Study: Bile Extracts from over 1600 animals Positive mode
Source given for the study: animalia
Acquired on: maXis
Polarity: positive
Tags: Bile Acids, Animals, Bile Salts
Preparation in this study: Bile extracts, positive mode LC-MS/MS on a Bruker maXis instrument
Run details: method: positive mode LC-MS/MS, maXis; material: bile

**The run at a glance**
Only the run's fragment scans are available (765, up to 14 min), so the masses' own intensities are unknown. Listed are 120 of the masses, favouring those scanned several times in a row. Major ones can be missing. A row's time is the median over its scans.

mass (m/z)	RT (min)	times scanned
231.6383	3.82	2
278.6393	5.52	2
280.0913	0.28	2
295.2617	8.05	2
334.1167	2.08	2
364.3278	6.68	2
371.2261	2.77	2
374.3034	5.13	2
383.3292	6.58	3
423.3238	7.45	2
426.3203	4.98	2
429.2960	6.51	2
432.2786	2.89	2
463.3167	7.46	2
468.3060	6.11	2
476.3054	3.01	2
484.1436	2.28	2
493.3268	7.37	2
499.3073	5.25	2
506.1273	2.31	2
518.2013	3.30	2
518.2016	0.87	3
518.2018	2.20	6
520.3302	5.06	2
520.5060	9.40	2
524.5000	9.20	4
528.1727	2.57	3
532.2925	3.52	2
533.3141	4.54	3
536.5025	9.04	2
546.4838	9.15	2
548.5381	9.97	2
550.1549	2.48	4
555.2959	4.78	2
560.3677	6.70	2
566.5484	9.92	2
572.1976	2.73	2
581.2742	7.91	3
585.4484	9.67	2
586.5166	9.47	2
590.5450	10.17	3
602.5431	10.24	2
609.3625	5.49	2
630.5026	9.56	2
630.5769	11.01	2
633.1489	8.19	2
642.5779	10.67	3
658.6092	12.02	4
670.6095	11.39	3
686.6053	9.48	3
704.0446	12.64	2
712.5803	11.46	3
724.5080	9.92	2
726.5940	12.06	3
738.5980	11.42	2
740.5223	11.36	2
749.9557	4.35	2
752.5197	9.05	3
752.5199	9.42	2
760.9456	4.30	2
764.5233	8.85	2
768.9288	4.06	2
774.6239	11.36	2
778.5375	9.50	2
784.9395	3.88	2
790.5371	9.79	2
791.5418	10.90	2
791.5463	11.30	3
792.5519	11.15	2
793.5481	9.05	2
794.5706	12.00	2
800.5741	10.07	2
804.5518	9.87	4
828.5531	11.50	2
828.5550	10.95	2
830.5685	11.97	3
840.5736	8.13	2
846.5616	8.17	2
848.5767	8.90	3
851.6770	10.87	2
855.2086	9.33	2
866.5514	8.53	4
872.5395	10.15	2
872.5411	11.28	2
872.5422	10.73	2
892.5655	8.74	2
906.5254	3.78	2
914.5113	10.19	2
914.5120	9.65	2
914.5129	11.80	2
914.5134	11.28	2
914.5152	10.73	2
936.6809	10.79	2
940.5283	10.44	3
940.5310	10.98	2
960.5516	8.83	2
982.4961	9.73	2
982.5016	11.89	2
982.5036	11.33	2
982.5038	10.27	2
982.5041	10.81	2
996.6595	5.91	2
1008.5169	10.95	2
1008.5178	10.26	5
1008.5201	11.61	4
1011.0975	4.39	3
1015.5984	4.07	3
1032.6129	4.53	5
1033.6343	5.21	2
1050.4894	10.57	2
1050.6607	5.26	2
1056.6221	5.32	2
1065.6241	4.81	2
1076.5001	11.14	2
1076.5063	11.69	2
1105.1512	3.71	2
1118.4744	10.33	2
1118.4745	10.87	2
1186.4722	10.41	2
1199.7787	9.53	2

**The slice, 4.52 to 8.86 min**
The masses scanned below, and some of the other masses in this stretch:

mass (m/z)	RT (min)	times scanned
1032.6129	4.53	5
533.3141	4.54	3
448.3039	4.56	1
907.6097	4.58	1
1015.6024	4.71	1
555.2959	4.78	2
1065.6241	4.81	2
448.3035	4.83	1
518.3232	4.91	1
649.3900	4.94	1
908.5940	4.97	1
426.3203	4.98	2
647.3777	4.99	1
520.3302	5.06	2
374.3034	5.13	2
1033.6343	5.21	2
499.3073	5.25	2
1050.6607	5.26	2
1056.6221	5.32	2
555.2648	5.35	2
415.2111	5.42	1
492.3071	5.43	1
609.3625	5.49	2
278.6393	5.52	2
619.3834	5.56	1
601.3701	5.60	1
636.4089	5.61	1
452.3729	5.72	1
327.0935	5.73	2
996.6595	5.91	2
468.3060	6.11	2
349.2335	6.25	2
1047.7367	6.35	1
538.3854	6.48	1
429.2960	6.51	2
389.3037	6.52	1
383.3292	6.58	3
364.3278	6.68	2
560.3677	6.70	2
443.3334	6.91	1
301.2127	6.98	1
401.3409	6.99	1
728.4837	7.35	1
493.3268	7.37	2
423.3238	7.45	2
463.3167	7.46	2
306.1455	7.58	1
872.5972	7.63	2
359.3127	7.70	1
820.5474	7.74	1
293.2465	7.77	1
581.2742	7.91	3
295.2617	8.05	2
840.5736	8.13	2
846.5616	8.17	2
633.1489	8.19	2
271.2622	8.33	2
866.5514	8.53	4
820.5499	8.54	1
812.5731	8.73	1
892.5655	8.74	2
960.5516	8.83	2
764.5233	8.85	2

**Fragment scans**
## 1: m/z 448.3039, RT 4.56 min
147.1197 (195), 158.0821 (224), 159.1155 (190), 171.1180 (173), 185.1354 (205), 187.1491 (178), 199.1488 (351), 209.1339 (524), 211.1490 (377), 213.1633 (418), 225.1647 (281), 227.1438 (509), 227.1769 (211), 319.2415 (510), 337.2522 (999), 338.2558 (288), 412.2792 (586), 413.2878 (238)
Composition C26H42NO5+; not identified further. Estimated probability 1.00. Class: Steroids and steroid derivatives.
Peaks:
  158.0821 C7H12NO3+
  171.1180 C13H15+
  187.1491 C14H19+
  199.1488 C15H19+
  209.1339 C16H17+
  211.1490 C16H19+
  213.1633 C16H21+
  225.1647 C17H21+
  227.1438 C16H19O+
  319.2415 C24H31+
  337.2522 C24H33O+

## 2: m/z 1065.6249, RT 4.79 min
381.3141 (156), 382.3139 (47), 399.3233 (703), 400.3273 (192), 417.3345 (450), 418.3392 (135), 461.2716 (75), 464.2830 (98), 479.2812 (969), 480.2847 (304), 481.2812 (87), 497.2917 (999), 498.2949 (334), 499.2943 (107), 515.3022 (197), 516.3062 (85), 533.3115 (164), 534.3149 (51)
Composition C54H97O16S2+; not identified further. Estimated probability 1.00. Class: Steroids and steroid derivatives.
Peaks:
  381.3141 C27H41O+
  399.3233 C27H43O2+
  417.3345 C27H45O3+
Ranked candidates for C27H48O8S [2M+H]+:
  5b-Cyprinol sulfate, CC(CCCC(CO)COS(=O)(=O)O)C1CCC2C3C(O)CC4CC(O)CCC4(C)C3CC(O)C12C: 0.24
  CC(CCCC(CO)COS(=O)(=O)O)C1CCC2C3C(O)CC4CC(O)CCC4(C)C3C(O)CC12C: 0.07
  CC(CCCC(C)(O)COS(=O)(=O)O)C1CCC2C3C(O)CC4CC(O)CCC4(C)C3CC(O)C12C: 0.03
  none of these: 0.66

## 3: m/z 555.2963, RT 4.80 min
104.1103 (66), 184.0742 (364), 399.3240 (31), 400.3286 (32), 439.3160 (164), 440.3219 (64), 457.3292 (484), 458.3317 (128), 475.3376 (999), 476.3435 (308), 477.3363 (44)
[M+Na]+ of C27H48O8S; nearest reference C(C)(O)(CCCC(C)C1CCC2C3C(O)CC4CC(O)CCC4(C)C3CC(O)C12C)COS(=O)(=O)O, or a close isomer. Belongs to Lipids and lipid-like molecules > Steroids and steroid derivatives.
Peaks:
  399.3240 C25H44NaO2+ loss of C2H4O6S
  457.3292 C27H46NaO4+ loss of H2O4S
  475.3376 C27H48NaO5+ loss of SO3

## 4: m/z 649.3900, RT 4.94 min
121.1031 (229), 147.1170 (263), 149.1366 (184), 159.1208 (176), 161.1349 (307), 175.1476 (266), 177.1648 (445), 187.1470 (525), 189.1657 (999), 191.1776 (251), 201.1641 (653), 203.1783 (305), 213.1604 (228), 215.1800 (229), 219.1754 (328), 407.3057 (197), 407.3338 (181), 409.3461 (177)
Best ion formula, uncertain: C36H57O10+. Estimated probability 0.54.
Peaks:
  147.1170 C11H15+
  175.1476 C13H19+
  177.1648 C13H21+
  187.1470 C14H19+
  189.1657 C14H21+
  201.1641 C15H21+
  203.1783 C15H23+
  215.1800 C16H23+
  219.1754 C15H23O+
  409.3461 C29H45O+

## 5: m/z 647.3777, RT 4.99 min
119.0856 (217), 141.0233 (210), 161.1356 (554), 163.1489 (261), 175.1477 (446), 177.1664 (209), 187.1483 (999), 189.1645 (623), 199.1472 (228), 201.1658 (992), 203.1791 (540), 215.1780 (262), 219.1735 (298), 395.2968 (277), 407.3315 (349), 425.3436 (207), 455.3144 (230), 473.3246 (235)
Best ion formula, uncertain: C36H55O10+. Estimated probability 0.87.
Peaks:
  119.0856 C9H11+
  163.1489 C12H19+
  175.1477 C13H19+
  187.1483 C14H19+
  189.1645 C14H21+
  199.1472 C15H19+
  201.1658 C15H21+
  203.1791 C15H23+
  215.1780 C16H23+
  219.1735 C15H23O+
  395.2968 C27H39O2+
  407.3315 C29H43O+
  425.3436 C29H45O2+
  455.3144 C29H43O4+ loss of C7H12O6
  473.3246 C29H45O5+ loss of C7H10O5

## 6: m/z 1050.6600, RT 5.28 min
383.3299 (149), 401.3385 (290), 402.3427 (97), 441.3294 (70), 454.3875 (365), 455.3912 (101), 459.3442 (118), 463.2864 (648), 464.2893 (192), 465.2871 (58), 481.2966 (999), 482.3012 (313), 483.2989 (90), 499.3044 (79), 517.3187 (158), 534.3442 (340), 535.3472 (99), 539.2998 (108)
C54H100NO14S2+; most likely C27H48O7S as [2M+NH4]+. No structure assigned. Estimated probability 0.90. Class: Steroids and steroid derivatives. Another ion of the same compound would help confirm this.
Peaks:
  383.3299 C27H43O+
  401.3385 C27H45O2+
  454.3875 C27H52NO4+
  459.3442 C29H47O4+

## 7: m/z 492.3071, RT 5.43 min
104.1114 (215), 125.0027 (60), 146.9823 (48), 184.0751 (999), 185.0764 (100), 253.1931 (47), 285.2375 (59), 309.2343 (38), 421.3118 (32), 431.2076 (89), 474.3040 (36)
Probably LPC 16:2, C24H46NO7P, as [M+H]+. Estimated probability 0.84.
Peaks:
  253.1931 C12H30O3P+

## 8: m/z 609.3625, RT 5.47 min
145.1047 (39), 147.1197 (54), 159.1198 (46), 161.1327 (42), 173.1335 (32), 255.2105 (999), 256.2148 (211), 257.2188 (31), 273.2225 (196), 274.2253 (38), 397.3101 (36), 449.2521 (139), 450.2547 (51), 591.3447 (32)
C33H53O10+; most likely C33H52O10 as [M+H]+. No structure assigned. Estimated probability 0.98. Class: Steroids and steroid derivatives.
Peaks:
  161.1327 C12H17+
  255.2105 C19H27+
  273.2225 C19H29O+
  449.2521 C25H37O7+ loss of C8H16O3

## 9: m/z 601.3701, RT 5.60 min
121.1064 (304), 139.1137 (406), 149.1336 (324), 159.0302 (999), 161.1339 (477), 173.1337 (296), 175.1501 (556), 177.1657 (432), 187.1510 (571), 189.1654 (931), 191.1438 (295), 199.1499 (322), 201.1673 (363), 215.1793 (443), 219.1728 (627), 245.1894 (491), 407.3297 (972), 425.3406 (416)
Best ion formula, uncertain: C35H53O8+. Estimated probability 0.54.
Peaks:
  149.1336 C11H17+
  159.0302 C6H7O5+
  161.1339 C12H17+
  173.1337 C13H17+
  175.1501 C13H19+
  177.1657 C13H21+
  189.1654 C14H21+
  191.1438 C13H19O+
  199.1499 C15H19+
  215.1793 C16H23+
  219.1728 C15H23O+
  245.1894 C17H25O+
  407.3297 C29H43O+ loss of C6H10O7
  425.3406 C29H45O2+ loss of C6H8O6

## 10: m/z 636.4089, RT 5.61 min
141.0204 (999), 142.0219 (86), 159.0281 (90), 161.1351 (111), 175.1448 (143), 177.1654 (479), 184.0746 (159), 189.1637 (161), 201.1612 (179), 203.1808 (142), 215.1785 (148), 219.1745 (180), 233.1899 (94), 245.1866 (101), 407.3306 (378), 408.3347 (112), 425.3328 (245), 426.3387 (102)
Composition C35H58NO9+; not identified further. Estimated probability 0.98.
Peaks:
  159.0281 C6H7O5+
  177.1654 C13H21+
  184.0746 C12H10NO+
  189.1637 C14H21+
  203.1808 C15H23+
  215.1785 C16H23+
  219.1745 C15H23O+
  233.1899 C16H25O+
  407.3306 C29H43O+

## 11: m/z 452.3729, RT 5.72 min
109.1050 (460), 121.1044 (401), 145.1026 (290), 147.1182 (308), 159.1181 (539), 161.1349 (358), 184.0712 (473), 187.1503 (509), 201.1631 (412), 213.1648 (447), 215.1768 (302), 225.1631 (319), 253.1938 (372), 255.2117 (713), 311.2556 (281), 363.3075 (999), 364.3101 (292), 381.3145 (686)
By mass alone: 159.1181 C12H15+, 147.1182 C11H15+.

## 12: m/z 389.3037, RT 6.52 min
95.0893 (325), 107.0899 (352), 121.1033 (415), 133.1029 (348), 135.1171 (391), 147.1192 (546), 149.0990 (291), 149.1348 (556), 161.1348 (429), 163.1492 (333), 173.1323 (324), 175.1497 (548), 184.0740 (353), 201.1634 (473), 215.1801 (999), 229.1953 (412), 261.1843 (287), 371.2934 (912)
[M+H-H2O]+ of C25H42O4; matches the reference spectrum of O=C(CCC(C)C1CCC2C3C(O)CC4CC(O)CCC4(C)C3CCC12C)OC. Class: Steroids and steroid derivatives.
Peaks:
  133.1029 C10H13+
  135.1171 C10H15+
  163.1492 C12H19+
  173.1323 C13H17+
  175.1497 C13H19+
  201.1634 C15H21+ loss of C10H20O3
  215.1801 C16H23+ loss of C9H18O3
  229.1953 C17H25+ loss of C8H16O3
  261.1843 C17H25O2+ loss of C8H16O
  371.2934 C25H39O2+ loss of H2O

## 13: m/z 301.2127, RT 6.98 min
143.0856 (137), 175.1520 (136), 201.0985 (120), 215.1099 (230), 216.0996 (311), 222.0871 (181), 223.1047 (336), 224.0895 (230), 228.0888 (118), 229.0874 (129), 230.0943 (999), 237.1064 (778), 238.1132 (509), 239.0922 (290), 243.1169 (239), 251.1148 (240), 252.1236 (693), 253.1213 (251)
Composition C18H30NaO2+; not identified further. Another ion of the same compound would help confirm this. Much of the strong signal is not assigned to this ion.

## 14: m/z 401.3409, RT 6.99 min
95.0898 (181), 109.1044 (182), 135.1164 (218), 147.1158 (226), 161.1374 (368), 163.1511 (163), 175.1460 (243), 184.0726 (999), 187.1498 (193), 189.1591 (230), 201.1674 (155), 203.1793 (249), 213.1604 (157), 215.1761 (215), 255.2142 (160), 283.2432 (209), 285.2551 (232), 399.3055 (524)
Unassigned.

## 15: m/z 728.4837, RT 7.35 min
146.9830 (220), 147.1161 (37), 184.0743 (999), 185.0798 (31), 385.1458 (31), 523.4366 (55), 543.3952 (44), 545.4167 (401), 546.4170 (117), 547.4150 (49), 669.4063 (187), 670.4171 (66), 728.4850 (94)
Best ion formula, uncertain: C37H72NNaO9P+. Estimated probability 0.84. Class: Glycerophospholipids.
Peaks:
  669.4063 C34H63NaO9P+ loss of C3H9N
  728.4850 C37H72NNaO9P+ precursor

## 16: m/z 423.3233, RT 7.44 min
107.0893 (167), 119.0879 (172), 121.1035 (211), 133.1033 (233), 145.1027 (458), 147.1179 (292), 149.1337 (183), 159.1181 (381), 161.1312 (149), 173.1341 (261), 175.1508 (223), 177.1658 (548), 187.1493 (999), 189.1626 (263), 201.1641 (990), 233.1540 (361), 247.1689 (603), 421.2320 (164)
Composition C29H43O2+; not identified further. Estimated probability 0.94.
Peaks:
  145.1027 C11H13+
  147.1179 C11H15+
  149.1337 C11H17+
  159.1181 C12H15+
  173.1341 C13H17+
  187.1493 C14H19+
  189.1626 C14H21+
  201.1641 C15H21+
  233.1540 C15H21O2+ loss of C14H22
  247.1689 C16H23O2+ loss of C13H20

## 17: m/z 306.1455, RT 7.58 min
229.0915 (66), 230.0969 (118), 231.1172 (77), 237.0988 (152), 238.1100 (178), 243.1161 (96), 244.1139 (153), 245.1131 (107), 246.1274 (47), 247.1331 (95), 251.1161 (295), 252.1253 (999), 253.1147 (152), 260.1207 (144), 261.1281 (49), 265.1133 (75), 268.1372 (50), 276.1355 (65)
Tentative formulas, best first: C13H25NO5P+, score 0.23.

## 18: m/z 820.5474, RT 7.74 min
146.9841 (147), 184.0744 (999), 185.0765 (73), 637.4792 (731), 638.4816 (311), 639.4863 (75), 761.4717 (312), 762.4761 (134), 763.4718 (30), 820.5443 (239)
Composition C44H80NNaO9P+; not identified further. Estimated probability 0.94. Class: Glycerophospholipids.
Peaks:
  146.9841 C4H4O4P+
  761.4717 C41H71NaO9P+ loss of C3H9N
  820.5443 C44H80NNaO9P+ precursor

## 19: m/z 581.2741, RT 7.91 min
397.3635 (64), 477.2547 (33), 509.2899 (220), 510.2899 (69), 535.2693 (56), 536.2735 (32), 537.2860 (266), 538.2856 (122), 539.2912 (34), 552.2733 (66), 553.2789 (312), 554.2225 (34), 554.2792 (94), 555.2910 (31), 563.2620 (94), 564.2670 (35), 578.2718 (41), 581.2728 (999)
C34H37N4O5+; most likely C34H36N4O5 as [M+H]+. No structure assigned. Estimated probability 0.92. Class: Tetrapyrroles and derivatives.
Peaks:
  509.2899 C32H37N4O2+ loss of C2O3
  535.2693 C33H35N4O3+ loss of CH2O2
  537.2860 C33H37N4O3+ loss of CO2
  553.2789 C33H37N4O4+ loss of CO
  563.2620 C34H35N4O4+ loss of H2O
Ranked candidates for C34H36N4O5 [M+H]+:
  C=CC1=C(C)c2cc3nc(c4c5[nH]c(cc6[nH]c(cc1n2)C(C)C6CC)c(C)c5C(=O)OC4=O)C(CCC(=O)OC)C3C: 0.25
  C=Cc1c2[nH]c(c1C)C=C1NC(=C3CC(=O)OC(=O)c4c3[nH]c(c4C)C=c3[nH]c(c(C)c3CC)=C2)C(CCC(=O)O)C1C: 0.11
  C=Cc1c2[nH]c(c1C)C=C1NC(=C3c4[nH]c(c(C)c4C(=O)C3C(=O)O)C=c3[nH]c(c(C)c3CC)=C2)C(CCC(=O)O)C1C: 0.04
  none of these: 0.60

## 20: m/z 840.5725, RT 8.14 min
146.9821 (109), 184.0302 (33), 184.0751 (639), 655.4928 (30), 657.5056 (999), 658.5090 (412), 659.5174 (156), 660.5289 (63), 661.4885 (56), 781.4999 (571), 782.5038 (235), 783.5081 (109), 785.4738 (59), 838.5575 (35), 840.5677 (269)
C44H84NNaO10P+; most likely C44H84NO10P as [M+Na]+. No structure assigned. Estimated probability 0.92. Class: Glycerophospholipids.
Peaks:
  146.9821 C2H5NaO4P+
  781.4999 C41H75NaO10P+ loss of C3H9N
  840.5677 C44H84NNaO10P+ precursor

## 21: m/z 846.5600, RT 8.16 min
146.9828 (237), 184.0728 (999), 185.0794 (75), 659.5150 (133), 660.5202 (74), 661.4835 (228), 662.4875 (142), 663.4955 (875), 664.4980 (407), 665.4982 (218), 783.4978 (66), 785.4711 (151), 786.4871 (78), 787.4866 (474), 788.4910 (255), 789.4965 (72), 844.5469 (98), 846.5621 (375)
Best ion formula, uncertain: C46H82NNaO9P+. The call may need more than this one scan. Estimated probability 0.70.
Peaks:
  146.9828 C2H5NaO4P+
  185.0794 C7H14NaO4+
  787.4866 C43H73NaO9P+ loss of C3H9N
  788.4910 C42H72NNaO9P+ loss of C4H10
  846.5621 C46H82NNaO9P+ precursor

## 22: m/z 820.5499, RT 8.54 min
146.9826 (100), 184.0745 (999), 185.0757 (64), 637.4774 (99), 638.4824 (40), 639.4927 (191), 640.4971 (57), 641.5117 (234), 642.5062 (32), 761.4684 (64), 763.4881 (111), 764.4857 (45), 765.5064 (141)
Composition C44H80NNaO9P+; not identified further. Estimated probability 0.94. Class: Glycerophospholipids.
Peaks:
  146.9826 C2H5NaO4P+
  761.4684 C41H71NaO9P+ loss of C3H9N
  763.4881 C41H73NaO9P+ loss of C3H7N
  764.4857 C40H72NNaO9P+ loss of C4H8

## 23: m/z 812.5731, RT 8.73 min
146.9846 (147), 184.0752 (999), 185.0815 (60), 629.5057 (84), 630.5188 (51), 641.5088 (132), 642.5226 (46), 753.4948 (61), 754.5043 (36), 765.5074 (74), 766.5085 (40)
C45H83NO9P+; most likely C45H82NO9P as [M+H]+. No structure assigned. Estimated probability 0.76. Class: Glycerophospholipids.
Peaks:
  146.9846 C4H4O4P+
  641.5088 C34H74O8P+ loss of C11H9NO

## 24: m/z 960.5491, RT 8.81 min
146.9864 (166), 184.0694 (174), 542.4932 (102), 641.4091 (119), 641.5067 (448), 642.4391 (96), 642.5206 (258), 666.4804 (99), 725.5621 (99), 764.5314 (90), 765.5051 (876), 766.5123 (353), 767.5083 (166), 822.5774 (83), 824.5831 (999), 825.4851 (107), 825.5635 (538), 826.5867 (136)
Best ion formula, uncertain: C48H82NO18+. Estimated probability 0.66.
Peaks:
  542.4932 C36H64NO2+
  641.4091 C31H61O13+
  666.4804 C34H68NO11+
  725.5621 C42H77O9+
  764.5314 C43H74NO10+ loss of C5H8O8
  765.5051 C39H73O14+ loss of C9H9NO4
  766.5123 C42H72NO11+ loss of C6H10O7

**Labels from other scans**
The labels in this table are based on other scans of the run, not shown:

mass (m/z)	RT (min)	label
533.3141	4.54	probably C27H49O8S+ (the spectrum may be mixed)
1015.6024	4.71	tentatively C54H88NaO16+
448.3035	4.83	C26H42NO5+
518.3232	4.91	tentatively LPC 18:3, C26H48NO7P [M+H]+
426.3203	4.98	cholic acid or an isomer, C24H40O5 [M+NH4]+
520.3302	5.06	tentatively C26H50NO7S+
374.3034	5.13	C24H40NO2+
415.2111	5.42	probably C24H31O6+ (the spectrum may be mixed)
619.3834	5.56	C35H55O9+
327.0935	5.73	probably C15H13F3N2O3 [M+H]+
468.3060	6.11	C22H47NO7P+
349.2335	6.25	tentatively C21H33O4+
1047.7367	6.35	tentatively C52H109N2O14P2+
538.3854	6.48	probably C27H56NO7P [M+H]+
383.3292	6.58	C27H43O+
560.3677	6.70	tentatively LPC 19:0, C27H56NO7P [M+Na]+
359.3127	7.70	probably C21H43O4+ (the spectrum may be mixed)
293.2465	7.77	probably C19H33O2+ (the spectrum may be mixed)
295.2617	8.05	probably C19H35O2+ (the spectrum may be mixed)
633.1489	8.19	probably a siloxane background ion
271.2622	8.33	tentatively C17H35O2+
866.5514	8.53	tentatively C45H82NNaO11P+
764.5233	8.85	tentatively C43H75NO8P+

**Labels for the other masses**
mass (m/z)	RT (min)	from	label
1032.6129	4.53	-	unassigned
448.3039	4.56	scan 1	C26H42NO5+
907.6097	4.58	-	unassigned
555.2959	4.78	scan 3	tentatively CC(CCCC(C)(O)COS(=O)(=O)O)C1CCC2C3C(O)CC4CC(O)CCC4(C)C3CC(O)C12C or an isomer, C27H48O8S [M+Na]+
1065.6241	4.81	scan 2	C54H97O16S2+
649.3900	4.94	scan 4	tentatively C36H57O10+
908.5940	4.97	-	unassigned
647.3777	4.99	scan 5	tentatively C36H55O10+
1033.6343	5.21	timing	probably [2M+H]+ of the molecule that gives 1050.6607 (C27H48O7S)
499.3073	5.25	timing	probably [M+H-H2O]+ of the molecule that gives 1050.6607 (C27H48O7S)
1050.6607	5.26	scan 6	probably C27H48O7S [2M+NH4]+
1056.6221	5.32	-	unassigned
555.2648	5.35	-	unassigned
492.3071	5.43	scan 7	likely LPC 16:2, C24H46NO7P [M+H]+
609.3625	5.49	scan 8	probably C33H52O10 [M+H]+
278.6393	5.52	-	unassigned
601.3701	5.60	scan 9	tentatively C35H53O8+
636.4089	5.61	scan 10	C35H58NO9+
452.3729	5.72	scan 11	unassigned
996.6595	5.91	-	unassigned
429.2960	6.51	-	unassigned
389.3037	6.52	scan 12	putatively COC(=O)CCC(C)C1CCC2C3C(O)CC4CC(O)CCC4(C)C3CCC12C, C25H42O4 [M+H-H2O]+
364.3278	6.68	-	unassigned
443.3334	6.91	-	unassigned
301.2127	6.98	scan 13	probably C18H30NaO2+ (the spectrum may be mixed)
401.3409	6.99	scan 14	unassigned
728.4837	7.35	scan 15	tentatively C37H72NNaO9P+
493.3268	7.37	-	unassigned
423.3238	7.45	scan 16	C29H43O2+
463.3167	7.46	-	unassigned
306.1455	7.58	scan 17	unassigned
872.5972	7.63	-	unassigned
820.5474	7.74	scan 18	C44H80NNaO9P+
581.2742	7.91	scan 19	probably C34H36N4O5 [M+H]+
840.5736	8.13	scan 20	probably C44H84NO10P [M+Na]+
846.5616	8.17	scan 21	tentatively C46H82NNaO9P+
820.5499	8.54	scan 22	C44H80NNaO9P+
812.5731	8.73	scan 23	probably C45H82NO9P [M+H]+
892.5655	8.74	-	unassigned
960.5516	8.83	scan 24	tentatively C48H82NO18+

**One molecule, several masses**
- At 5.26 min, 3 masses probably come from one molecule, C27H48O7S: 1050.6607 [2M+NH4]+, 499.3073 [M+H-H2O]+ and 1033.6343 [2M+H]+.